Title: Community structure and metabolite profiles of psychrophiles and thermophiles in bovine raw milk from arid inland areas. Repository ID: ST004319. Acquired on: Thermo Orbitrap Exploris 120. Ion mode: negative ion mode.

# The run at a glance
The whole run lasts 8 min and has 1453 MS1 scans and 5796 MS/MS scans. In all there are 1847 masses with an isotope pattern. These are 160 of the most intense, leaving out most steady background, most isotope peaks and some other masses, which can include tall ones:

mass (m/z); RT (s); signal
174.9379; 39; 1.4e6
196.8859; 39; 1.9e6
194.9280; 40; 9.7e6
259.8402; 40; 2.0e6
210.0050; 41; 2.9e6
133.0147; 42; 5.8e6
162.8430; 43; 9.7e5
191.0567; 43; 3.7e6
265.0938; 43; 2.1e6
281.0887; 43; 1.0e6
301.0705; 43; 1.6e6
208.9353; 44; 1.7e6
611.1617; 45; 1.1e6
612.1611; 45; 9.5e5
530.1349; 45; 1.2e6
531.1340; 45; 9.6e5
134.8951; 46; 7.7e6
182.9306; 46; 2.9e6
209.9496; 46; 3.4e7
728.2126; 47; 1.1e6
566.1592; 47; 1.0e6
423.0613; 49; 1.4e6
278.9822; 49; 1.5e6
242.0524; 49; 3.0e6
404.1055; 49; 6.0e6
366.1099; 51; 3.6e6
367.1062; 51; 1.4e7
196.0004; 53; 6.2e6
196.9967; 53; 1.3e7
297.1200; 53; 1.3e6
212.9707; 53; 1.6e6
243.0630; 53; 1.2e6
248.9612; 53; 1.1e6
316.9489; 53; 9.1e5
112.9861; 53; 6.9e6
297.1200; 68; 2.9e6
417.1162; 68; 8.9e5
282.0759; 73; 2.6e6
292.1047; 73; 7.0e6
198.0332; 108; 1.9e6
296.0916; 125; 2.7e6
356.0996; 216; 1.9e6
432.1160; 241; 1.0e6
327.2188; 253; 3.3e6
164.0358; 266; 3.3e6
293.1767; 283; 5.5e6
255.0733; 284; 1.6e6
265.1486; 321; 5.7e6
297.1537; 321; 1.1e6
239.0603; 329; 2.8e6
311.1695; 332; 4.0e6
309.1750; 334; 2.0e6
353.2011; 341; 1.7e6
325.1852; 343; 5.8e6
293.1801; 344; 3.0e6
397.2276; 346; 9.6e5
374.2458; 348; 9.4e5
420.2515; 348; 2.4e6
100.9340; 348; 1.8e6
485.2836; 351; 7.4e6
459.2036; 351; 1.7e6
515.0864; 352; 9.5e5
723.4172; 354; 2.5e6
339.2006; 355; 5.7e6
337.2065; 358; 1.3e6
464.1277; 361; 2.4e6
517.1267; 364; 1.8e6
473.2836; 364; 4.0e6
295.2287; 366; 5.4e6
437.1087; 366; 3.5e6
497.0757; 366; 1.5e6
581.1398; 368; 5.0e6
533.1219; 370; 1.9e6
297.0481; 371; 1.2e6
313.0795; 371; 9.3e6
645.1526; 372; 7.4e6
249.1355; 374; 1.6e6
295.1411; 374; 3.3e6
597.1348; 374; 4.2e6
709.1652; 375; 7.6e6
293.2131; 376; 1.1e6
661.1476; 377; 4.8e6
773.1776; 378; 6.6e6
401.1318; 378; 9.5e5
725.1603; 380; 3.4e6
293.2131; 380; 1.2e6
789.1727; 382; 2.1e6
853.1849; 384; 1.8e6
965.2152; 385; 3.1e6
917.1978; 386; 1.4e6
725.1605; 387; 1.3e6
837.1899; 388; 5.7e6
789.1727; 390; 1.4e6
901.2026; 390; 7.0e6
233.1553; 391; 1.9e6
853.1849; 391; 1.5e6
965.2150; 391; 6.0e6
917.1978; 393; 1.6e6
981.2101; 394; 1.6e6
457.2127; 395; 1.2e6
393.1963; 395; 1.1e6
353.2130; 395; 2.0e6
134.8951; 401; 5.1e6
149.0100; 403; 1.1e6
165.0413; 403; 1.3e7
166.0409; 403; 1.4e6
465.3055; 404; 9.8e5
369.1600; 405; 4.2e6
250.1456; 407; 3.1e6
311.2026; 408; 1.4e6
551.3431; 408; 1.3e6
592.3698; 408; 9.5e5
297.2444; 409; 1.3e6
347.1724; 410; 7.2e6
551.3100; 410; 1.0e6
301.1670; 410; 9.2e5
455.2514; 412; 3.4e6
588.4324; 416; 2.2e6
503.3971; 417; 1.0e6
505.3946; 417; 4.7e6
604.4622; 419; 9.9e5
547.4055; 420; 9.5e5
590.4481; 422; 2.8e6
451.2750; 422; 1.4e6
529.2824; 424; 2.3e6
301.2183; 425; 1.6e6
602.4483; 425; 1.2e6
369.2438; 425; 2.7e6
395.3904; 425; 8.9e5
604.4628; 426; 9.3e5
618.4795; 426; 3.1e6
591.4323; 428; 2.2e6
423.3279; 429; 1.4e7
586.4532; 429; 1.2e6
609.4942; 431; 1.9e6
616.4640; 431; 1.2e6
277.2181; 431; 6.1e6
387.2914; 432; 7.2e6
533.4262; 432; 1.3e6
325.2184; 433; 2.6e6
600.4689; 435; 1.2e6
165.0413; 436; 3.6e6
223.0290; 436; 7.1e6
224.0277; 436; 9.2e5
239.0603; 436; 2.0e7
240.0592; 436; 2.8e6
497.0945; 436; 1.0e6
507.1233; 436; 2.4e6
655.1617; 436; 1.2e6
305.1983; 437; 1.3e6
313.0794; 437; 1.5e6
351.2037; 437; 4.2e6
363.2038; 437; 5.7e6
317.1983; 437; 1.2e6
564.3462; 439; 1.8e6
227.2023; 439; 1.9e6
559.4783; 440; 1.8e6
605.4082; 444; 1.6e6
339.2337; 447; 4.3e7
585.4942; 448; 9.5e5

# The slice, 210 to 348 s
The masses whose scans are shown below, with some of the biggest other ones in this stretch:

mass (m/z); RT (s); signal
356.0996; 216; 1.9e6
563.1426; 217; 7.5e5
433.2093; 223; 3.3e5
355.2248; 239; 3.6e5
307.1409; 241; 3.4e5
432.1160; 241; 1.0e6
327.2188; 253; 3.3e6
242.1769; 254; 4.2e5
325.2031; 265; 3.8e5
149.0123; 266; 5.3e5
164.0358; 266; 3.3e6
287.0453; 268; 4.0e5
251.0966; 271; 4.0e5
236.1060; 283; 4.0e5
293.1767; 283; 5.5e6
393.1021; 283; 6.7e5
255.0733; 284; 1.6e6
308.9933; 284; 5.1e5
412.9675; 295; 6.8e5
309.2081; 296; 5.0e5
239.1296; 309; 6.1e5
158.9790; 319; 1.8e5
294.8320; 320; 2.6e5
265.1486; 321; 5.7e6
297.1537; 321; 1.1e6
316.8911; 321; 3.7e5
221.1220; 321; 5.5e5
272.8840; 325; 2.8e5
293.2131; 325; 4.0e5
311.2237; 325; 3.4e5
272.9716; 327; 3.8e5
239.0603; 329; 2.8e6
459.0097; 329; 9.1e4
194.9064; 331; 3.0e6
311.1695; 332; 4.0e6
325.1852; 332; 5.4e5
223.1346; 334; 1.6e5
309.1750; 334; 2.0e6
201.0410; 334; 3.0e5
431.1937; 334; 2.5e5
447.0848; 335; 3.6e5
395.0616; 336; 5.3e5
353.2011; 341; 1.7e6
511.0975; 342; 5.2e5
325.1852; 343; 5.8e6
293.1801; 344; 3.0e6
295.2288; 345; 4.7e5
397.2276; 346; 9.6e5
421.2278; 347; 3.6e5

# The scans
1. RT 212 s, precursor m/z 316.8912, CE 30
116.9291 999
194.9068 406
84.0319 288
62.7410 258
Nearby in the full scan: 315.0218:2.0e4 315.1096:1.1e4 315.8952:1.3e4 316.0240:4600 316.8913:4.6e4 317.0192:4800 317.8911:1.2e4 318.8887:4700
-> Reads as inorganic or metal-containing ion. This scan alone may not settle the call.

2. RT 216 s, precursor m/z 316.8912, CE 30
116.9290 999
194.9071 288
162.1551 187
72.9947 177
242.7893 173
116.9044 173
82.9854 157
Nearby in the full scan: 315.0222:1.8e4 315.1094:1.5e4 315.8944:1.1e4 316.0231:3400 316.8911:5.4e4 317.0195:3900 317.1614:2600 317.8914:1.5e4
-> Reads as inorganic or metal-containing ion.

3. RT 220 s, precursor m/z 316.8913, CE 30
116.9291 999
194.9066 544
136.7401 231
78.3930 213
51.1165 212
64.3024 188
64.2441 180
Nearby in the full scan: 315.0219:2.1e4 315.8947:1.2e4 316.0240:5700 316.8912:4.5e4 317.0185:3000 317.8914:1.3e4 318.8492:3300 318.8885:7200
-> Reads as inorganic or metal-containing ion.

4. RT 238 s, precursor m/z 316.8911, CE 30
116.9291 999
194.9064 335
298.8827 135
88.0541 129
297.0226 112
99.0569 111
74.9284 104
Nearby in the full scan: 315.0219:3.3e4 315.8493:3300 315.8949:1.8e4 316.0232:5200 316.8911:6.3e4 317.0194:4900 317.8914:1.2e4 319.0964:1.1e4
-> Reads as inorganic or metal-containing ion.

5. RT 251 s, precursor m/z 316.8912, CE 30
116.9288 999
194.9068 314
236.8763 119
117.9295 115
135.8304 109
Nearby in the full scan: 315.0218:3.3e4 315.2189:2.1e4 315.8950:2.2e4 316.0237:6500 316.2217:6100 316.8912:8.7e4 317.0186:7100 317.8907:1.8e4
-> Reads as inorganic or metal-containing ion.

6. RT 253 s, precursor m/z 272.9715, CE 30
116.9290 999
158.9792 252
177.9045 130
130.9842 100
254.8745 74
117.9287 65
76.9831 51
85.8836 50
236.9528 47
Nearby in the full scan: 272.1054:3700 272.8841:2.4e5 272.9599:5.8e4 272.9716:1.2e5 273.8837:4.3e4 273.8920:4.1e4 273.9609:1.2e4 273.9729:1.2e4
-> Reads as inorganic or metal-containing ion. The spectrum may be mixed.

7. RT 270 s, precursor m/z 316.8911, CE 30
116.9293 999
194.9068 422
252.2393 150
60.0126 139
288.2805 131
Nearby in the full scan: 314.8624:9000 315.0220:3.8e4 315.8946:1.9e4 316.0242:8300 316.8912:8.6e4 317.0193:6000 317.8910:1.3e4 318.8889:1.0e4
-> Reads as inorganic or metal-containing ion. This scan alone may not settle the call.

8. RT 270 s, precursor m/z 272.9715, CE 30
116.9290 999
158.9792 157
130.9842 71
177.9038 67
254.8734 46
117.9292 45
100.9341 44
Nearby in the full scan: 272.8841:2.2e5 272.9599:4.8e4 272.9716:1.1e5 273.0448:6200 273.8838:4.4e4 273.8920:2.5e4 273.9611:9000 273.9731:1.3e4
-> Reads as inorganic or metal-containing ion. The spectrum may be mixed.

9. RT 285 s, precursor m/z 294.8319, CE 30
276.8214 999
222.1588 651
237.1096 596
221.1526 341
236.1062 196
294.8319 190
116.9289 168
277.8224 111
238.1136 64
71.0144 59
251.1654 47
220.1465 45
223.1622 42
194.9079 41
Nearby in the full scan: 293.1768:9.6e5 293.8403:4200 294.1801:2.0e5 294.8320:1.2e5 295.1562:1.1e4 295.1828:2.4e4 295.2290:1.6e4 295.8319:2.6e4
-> Reads as inorganic or metal-containing ion. This scan alone may not settle the call. The spectrum may be mixed.

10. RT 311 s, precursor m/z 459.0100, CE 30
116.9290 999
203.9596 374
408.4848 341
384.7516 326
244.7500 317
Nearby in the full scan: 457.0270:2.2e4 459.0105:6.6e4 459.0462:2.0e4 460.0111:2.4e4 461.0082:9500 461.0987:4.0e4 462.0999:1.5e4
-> Reads as inorganic or metal-containing ion.

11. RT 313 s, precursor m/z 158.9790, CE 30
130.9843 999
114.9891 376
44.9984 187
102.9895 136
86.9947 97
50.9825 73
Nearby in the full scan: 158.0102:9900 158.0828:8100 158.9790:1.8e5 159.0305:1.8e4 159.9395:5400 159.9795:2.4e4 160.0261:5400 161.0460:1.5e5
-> Reads as magnesium adduct ion (MgC3H3O6-).

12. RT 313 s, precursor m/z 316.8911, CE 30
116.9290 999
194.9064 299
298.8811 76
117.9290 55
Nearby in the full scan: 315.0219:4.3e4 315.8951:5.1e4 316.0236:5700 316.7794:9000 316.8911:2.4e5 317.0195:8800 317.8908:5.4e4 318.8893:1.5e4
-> Reads as inorganic or metal-containing ion.

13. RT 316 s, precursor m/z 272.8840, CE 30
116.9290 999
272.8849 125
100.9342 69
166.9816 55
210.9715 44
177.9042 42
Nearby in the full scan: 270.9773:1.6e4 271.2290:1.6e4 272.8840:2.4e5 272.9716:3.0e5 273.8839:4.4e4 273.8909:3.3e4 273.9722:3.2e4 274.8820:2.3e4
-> Reads as inorganic or metal-containing ion. The spectrum may be mixed.

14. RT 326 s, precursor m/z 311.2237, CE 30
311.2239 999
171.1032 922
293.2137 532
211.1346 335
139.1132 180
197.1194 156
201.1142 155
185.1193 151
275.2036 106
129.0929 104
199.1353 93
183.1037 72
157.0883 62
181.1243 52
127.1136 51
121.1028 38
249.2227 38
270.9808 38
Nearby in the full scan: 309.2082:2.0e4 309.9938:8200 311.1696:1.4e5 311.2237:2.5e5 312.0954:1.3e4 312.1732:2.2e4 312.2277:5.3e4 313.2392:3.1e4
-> C18H31O4-; most likely C18H32O4 as [M-H]-. No structure assigned.
Fragment ions: 311.2239 C18H31O4- (precursor); 293.2137 C18H29O3- (loss of H2O); 275.2036 C18H27O2- (loss of 2 H2O); 249.2227 C17H29O- (loss of CH2O3); 211.1346 C12H19O3-; 201.1142 C10H17O4-; 199.1353 C11H19O3-; 197.1194 C11H17O3-; 185.1193 C10H17O3-; 183.1037 C10H15O3-; 181.1243 C11H17O2-; 171.1032 C9H15O3-; 157.0883 C8H13O3-; 139.1132 C9H15O-; 129.0929 C7H13O2-; 127.1136 C8H15O-; 121.1028 C9H13-
Possible structures for C18H32O4 [M-H]- (probability): CCCCCC1OC1CC1OC1CCCCCCCC(=O)O 18%; other 82%

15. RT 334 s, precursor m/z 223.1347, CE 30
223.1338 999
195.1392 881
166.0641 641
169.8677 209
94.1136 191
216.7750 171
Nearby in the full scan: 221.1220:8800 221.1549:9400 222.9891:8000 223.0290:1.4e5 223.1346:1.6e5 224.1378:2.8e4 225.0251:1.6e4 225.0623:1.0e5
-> The ion is C13H19O3-.
Fragment ions: 223.1338 C13H19O3- (precursor); 195.1392 C12H19O2- (loss of CO); 166.0641 C9H10O3-•

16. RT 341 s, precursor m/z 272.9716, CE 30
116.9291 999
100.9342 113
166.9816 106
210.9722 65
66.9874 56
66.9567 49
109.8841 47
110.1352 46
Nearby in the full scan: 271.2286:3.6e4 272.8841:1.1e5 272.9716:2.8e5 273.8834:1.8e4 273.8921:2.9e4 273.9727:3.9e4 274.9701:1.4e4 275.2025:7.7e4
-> Reads as inorganic or metal-containing ion.

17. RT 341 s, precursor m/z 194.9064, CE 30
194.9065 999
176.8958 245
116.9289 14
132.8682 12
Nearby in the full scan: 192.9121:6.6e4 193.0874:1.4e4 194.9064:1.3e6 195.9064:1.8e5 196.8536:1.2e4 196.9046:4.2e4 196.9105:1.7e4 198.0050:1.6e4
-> Reads as inorganic or metal-containing ion.

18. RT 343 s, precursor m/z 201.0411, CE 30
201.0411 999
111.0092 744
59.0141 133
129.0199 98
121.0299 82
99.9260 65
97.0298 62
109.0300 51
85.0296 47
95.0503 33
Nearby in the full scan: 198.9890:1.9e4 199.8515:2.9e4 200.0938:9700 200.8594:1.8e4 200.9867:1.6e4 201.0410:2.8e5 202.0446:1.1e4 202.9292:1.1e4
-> The ion is C8H9O6-.
Fragment ions: 201.0411 C8H9O6- (precursor); 129.0199 C5H5O4- (loss of C3H4O2); 121.0299 C7H5O2- (loss of CH4O4); 111.0092 C5H3O3- (loss of C3H6O3); 109.0300 C6H5O2- (loss of C2H4O4); 97.0298 C5H5O2-; 95.0503 C6H7O-; 85.0296 C4H5O2-; 59.0141 C2H3O2-

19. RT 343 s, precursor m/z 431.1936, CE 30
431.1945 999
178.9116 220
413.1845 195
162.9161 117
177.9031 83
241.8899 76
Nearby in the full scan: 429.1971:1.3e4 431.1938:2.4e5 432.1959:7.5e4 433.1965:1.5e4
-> Tentative composition C20H31O10-. This scan alone may not settle the call.

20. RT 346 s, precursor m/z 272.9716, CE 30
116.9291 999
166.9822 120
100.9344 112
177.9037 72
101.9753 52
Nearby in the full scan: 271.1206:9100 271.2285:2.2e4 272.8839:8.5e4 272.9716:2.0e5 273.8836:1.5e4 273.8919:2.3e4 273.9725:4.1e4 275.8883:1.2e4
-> Reads as inorganic or metal-containing ion.

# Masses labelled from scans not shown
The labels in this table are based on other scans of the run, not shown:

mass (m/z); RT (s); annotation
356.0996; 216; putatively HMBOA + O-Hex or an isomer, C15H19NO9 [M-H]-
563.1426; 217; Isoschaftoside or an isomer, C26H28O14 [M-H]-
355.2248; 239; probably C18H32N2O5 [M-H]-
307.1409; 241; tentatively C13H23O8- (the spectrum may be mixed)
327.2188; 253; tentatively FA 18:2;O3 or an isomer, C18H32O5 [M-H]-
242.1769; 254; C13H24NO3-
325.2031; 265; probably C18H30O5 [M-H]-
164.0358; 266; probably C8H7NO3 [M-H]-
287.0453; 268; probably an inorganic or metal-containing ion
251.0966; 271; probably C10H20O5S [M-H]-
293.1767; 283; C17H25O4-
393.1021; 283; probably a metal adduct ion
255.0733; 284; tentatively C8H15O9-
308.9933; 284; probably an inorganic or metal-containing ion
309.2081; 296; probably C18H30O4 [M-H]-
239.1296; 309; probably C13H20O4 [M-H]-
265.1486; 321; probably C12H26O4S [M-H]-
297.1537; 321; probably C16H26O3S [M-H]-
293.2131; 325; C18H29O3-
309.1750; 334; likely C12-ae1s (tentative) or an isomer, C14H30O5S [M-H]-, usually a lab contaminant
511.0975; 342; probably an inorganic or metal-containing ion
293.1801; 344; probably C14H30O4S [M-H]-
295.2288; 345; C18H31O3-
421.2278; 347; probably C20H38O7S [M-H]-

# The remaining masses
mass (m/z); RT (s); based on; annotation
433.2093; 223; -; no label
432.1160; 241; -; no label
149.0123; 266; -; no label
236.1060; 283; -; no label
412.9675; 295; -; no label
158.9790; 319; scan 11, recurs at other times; probably a magnesium adduct ion (perhaps background, or a peak's tail)
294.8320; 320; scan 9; probably an inorganic or metal-containing ion
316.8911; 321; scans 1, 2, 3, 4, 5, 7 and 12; probably an inorganic or metal-containing ion
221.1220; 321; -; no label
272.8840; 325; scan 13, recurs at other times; probably an inorganic or metal-containing ion (perhaps background, or a peak's tail)
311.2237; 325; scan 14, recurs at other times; probably C18H32O4 [M-H]- (perhaps background, or a peak's tail)
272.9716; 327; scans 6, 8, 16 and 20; probably an inorganic or metal-containing ion
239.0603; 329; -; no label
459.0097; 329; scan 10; probably an inorganic or metal-containing ion
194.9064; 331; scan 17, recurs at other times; probably an inorganic or metal-containing ion (perhaps background, or a peak's tail)
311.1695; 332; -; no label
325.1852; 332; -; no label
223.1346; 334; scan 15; C13H19O3-
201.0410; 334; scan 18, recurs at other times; C8H9O6- (perhaps background, or a peak's tail)
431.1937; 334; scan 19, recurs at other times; tentatively C20H31O10- (perhaps background, or a peak's tail)
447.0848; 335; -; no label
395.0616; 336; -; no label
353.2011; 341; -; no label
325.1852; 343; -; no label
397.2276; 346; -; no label